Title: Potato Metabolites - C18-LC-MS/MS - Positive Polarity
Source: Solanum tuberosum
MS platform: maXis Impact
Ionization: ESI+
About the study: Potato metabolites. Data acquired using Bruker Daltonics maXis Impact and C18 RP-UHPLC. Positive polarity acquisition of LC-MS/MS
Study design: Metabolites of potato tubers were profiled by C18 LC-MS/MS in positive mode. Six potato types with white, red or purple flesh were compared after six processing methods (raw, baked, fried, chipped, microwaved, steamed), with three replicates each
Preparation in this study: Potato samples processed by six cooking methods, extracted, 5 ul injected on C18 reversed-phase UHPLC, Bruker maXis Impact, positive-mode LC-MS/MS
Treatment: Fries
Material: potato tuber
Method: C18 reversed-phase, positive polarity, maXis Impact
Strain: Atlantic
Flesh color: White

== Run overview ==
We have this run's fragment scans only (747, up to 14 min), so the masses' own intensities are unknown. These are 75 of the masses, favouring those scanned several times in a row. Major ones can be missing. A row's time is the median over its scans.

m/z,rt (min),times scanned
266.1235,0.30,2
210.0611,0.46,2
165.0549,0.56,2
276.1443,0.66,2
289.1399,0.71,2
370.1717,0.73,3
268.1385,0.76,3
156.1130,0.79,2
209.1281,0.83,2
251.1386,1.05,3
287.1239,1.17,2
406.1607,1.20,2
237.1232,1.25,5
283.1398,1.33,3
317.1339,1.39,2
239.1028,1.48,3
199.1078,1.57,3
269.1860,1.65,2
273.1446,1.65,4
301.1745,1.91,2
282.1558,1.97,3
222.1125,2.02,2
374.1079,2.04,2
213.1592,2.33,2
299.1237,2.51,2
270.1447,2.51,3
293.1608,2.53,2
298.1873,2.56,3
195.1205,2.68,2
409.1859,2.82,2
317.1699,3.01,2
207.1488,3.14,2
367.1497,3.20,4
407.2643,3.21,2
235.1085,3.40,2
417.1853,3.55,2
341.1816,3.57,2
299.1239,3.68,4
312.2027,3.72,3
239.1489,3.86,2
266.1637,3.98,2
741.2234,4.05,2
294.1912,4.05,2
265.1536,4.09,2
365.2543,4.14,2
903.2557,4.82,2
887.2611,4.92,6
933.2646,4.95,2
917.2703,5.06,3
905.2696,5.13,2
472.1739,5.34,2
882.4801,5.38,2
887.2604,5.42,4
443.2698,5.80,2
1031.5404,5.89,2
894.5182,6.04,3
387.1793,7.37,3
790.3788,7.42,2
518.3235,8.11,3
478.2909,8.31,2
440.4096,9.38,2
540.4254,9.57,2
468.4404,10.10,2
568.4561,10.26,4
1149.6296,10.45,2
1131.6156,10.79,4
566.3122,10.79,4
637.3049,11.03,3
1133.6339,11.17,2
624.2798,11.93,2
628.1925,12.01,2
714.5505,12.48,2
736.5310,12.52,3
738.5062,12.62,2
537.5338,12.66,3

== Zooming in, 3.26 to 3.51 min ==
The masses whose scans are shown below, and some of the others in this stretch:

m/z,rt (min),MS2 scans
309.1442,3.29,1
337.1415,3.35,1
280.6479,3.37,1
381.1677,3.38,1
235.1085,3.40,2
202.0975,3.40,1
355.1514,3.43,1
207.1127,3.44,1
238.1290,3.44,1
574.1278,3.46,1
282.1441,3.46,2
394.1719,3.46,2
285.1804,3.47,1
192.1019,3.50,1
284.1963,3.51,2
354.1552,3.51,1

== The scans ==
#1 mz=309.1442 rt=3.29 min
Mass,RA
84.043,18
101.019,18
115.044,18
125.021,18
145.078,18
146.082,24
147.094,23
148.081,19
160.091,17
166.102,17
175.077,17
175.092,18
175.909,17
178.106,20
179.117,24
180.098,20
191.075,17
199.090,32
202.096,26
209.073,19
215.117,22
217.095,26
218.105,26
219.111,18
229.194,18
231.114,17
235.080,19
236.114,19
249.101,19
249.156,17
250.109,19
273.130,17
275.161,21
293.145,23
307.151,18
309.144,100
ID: Best ion formula, uncertain: C15H21N2O5+. This scan alone may not settle the call.

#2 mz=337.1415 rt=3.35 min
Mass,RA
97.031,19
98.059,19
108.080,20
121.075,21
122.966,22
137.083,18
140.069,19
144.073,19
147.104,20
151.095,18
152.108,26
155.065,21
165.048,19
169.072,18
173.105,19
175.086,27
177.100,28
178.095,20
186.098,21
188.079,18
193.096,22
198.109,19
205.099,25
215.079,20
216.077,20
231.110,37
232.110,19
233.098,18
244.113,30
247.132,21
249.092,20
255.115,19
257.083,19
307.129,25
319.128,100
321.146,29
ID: Losses from the precursor: CH2O to 307.129, C5H8O4 to 205.099. By mass alone: 108.080 C7H10N+. No confident formula. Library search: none.

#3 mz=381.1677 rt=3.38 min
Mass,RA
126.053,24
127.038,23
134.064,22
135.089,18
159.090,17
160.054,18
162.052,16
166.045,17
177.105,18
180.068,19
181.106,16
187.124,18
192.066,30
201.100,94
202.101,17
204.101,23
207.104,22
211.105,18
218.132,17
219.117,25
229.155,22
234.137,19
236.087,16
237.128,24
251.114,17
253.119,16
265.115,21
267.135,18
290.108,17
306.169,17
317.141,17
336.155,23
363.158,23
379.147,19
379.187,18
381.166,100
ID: Losses from the precursor: H2O to 363.158, C6H10O5 to 219.117. Formula candidates: C15H29N2O7S+, score 0.23. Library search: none.

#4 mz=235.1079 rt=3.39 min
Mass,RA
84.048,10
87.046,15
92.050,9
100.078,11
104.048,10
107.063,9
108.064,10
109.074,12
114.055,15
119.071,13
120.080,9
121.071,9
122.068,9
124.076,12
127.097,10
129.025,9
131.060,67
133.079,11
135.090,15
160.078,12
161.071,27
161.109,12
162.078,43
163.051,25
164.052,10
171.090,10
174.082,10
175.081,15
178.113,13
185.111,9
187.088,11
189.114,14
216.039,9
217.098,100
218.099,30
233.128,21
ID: Likely formula C12H14N2O3 ([M+H]+, ion C12H15N2O3+). (p = 0.84).
Structure candidates for C12H14N2O3 [M+H]+, most likely first: 2-(3-hydroxybutyl)-3H-benzimidazole-5-carboxylic acid, CC(O)CCc1nc2ccc(C(=O)O)cc2[nH]1 0.19; other 0.81
Annotated peaks: 217.098 = C12H13N2O2+; 187.088 = C11H11N2O+; 163.051 = C8H7N2O2+; 162.078 = C9H10N2O+•; 161.071 = C9H9N2O+; 131.060 = C8H7N2+; 124.076 = C7H10NO+; 120.080 = C8H10N+; 119.071 = C5H11O3+; 114.055 = C5H8NO2+; 92.050 = C6H6N+

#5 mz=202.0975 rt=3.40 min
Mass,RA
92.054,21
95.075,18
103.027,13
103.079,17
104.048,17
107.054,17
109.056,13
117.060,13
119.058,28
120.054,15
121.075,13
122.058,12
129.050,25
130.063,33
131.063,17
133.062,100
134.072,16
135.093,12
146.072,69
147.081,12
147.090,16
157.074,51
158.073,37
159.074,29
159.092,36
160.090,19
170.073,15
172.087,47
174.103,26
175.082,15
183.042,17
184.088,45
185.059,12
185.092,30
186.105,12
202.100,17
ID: Best ion formula, uncertain: C11H12N3O+. Some main peaks are unassigned, so the spectrum may be mixed.

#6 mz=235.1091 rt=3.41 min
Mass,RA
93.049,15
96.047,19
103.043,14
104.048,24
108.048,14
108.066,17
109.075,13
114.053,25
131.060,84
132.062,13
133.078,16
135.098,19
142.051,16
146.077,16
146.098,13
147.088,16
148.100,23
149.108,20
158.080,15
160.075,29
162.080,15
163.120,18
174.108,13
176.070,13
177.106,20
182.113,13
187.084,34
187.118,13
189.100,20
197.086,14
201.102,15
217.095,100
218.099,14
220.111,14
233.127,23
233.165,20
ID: The ion is C12H15N2O3+. This scan alone may not settle the call.

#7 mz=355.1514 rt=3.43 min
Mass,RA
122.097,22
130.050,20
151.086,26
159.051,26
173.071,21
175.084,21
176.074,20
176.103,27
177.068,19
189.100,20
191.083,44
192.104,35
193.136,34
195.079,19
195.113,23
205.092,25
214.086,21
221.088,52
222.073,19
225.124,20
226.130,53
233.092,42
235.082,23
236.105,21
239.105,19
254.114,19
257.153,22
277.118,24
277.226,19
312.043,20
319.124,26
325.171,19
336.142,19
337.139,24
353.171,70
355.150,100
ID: Losses from the precursor: H2O to 337.139. By mass alone: 130.050 C5H8NO3+, 122.097 C8H12N+. No confident formula. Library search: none.

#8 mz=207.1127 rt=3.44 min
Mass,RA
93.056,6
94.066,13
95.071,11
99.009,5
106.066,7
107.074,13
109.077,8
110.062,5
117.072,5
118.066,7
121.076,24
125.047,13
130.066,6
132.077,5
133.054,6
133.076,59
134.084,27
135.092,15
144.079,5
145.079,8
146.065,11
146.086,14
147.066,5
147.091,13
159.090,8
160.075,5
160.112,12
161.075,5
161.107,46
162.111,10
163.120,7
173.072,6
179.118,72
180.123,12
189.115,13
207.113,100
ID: The ion is C11H15N2O2+. (p = 1.00).
Annotated peaks: 207.113 = C11H15N2O2+ (precursor); 179.118 = C10H15N2O+; 173.072 = C10H9N2O+; 161.107 = C10H13N2+; 160.075 = C10H10NO+; 147.091 = C9H11N2+; 135.092 = C8H11N2+; 134.084 = C8H10N2+•; 133.076 = C8H9N2+; 130.066 = C9H8N+; 125.047 = C6H7NO2+•; 121.076 = C7H9N2+; 118.066 = C8H8N+; 109.077 = C6H9N2+; 107.074 = C7H9N+•; 106.066 = C7H8N+; 94.066 = C6H8N+

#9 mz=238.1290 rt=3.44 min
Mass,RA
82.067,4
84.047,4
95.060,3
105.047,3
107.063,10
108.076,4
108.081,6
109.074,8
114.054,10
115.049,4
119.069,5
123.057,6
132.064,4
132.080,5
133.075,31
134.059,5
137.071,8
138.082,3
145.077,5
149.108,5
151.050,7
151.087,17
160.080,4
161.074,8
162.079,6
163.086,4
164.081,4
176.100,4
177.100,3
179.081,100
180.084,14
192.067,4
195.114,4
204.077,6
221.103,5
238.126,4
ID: No confident formula. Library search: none.

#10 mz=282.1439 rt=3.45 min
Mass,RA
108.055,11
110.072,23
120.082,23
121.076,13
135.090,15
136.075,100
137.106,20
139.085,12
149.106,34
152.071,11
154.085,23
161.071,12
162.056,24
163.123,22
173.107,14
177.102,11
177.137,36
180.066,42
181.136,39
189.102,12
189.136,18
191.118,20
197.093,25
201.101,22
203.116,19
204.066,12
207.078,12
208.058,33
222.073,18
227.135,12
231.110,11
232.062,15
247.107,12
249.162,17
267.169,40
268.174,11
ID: Losses from the precursor: H2O + NH3 to 247.107. By mass alone: 163.123 C10H15N2+, 121.076 C7H9N2+, 120.082 C8H10N+. No confident formula. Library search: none.

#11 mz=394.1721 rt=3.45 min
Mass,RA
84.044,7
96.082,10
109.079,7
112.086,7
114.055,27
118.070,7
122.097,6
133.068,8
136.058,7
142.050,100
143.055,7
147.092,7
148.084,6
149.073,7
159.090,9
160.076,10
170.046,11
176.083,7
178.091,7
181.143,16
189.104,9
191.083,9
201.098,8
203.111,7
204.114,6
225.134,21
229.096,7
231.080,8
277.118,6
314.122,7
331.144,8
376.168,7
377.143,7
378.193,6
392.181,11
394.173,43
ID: Best ion formula, uncertain: C17H24N5O6+. (p = 0.58).
Annotated peaks: 394.173 = C17H24N5O6+ (precursor); 377.143 = C17H21N4O6+; 277.118 = C14H17N2O4+; 229.096 = C13H13N2O2+; 204.114 = C11H14N3O+; 201.098 = C7H13N4O3+; 189.104 = C11H13N2O+; 160.076 = C10H10NO+; 147.092 = C9H11N2+; 142.050 = C6H8NO3+; 122.097 = C8H12N+; 114.055 = C5H8NO2+; 112.086 = C5H10N3+; 84.044 = C4H6NO+

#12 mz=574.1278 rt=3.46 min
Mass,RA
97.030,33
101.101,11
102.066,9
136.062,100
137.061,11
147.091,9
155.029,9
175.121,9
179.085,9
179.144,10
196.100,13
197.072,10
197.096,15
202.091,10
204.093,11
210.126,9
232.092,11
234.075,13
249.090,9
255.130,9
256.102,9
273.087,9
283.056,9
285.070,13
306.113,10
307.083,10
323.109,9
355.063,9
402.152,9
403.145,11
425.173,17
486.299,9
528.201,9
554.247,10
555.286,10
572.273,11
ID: Likely formula C19H24N7O12P ([M+H]+, ion C19H25N7O12P+). This scan alone may not settle the call. (p = 0.73).
Structure candidates for C19H24N7O12P [M+H]+, most likely first: Nc1ncnc2c1ncn2C1OC(CO)C(OP(=O)(O)OCC2OC(n3ccc(=O)[nH]c3=O)C(O)C2O)C1O 0.11; Nc1ncnc2c1ncn2C1OC(COP(=O)(O)OCC2OC(n3ccc(=O)[nH]c3=O)C(O)C2O)C(O)C1O 0.09; Uridylyladenosine, Nc1ncnc2c1ncn2C1OC(COP(=O)(O)OC2C(CO)OC(n3ccc(=O)[nH]c3=O)C2O)C(O)C1O 0.07; Nc1ncnc2c1ncn2C1OC(COP(=O)(O)OC2C(O)C(CO)OC2n2ccc(O)nc2=O)C(O)C1O 0.04; Nc1ncnc2c1ncn2C1OC(COCC2OC(n3ccc(=O)[nH]c3=O)C(O)C2O)C(O)C1OP(=O)(O)O 0.04; other 0.65
Annotated peaks: 179.144 = C12H19O+; 179.085 = C14H11+; 155.029 = C2H7N2O6+; 147.091 = C9H11N2+; 137.061 = C8H9O2+; 136.062 = C5H6N5+; 102.066 = C3H8N3O+

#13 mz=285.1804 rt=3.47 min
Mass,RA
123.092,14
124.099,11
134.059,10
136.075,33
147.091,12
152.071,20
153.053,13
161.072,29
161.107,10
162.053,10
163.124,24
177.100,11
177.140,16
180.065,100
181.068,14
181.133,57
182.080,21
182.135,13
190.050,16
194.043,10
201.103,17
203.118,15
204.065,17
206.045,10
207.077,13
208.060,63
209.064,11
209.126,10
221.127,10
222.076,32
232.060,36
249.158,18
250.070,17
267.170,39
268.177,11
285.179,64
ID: Best ion formula, uncertain: C14H25N2O4+. This scan alone may not settle the call.

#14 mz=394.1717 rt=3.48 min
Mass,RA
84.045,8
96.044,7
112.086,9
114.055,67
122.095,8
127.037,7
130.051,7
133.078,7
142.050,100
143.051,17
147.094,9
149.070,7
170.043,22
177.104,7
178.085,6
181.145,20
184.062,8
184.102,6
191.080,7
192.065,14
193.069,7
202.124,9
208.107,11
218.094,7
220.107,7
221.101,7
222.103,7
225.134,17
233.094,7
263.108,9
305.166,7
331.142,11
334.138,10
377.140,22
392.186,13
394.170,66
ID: Likely formula C17H23N5O6 ([M+H]+, ion C17H24N5O6+). (p = 0.70). Class: Carboxylic acids and derivatives. This scan alone may not settle the call.
Annotated peaks: 394.170 = C17H24N5O6+ (precursor); 334.138 = C16H20N3O5+; 331.142 = C16H19N4O4+; 233.094 = C12H13N2O3+; 222.103 = C14H12N3+; 221.101 = C9H17O6+; 220.107 = C11H14N3O2+; 208.107 = C10H14N3O2+; 202.124 = C13H16NO+; 192.065 = C10H10NO3+; 181.145 = C9H17N4+; 170.043 = C5H6N4O3+•; 142.050 = C6H8NO3+; 130.051 = C5H8NO3+; 122.095 = C8H12N+; 114.055 = C5H8NO2+; 112.086 = C5H10N3+; 96.044 = C5H6NO+; 84.045 = C4H6NO+

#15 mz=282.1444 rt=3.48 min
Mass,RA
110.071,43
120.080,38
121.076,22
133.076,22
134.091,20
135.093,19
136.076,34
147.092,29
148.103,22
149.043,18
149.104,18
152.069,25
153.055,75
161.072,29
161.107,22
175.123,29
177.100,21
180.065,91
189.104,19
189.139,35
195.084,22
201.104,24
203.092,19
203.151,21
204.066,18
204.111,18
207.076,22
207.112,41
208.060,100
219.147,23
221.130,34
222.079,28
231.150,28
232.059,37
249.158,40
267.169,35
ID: Losses from the precursor: C2H5NO2 to 207.112. By mass alone: 120.080 C8H10N+. Formula candidates: C13H20N3O4+, score 0.28. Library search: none.

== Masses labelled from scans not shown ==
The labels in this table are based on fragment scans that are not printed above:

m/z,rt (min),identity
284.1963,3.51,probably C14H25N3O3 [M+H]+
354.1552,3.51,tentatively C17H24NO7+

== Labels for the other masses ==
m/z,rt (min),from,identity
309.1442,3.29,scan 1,tentatively C15H21N2O5+
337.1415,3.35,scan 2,unlabelled
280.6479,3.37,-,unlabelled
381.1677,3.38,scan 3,unlabelled
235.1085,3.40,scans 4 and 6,probably C12H14N2O3 [M+H]+
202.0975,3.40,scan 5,tentatively C11H12N3O+ (the spectrum may be mixed)
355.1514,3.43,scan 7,unlabelled
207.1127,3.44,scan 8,C11H15N2O2+
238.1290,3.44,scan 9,unlabelled
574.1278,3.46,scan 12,probably C19H24N7O12P [M+H]+
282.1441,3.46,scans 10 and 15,unlabelled
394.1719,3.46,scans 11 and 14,probably C17H23N5O6 [M+H]+
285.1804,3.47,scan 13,tentatively C14H25N2O4+
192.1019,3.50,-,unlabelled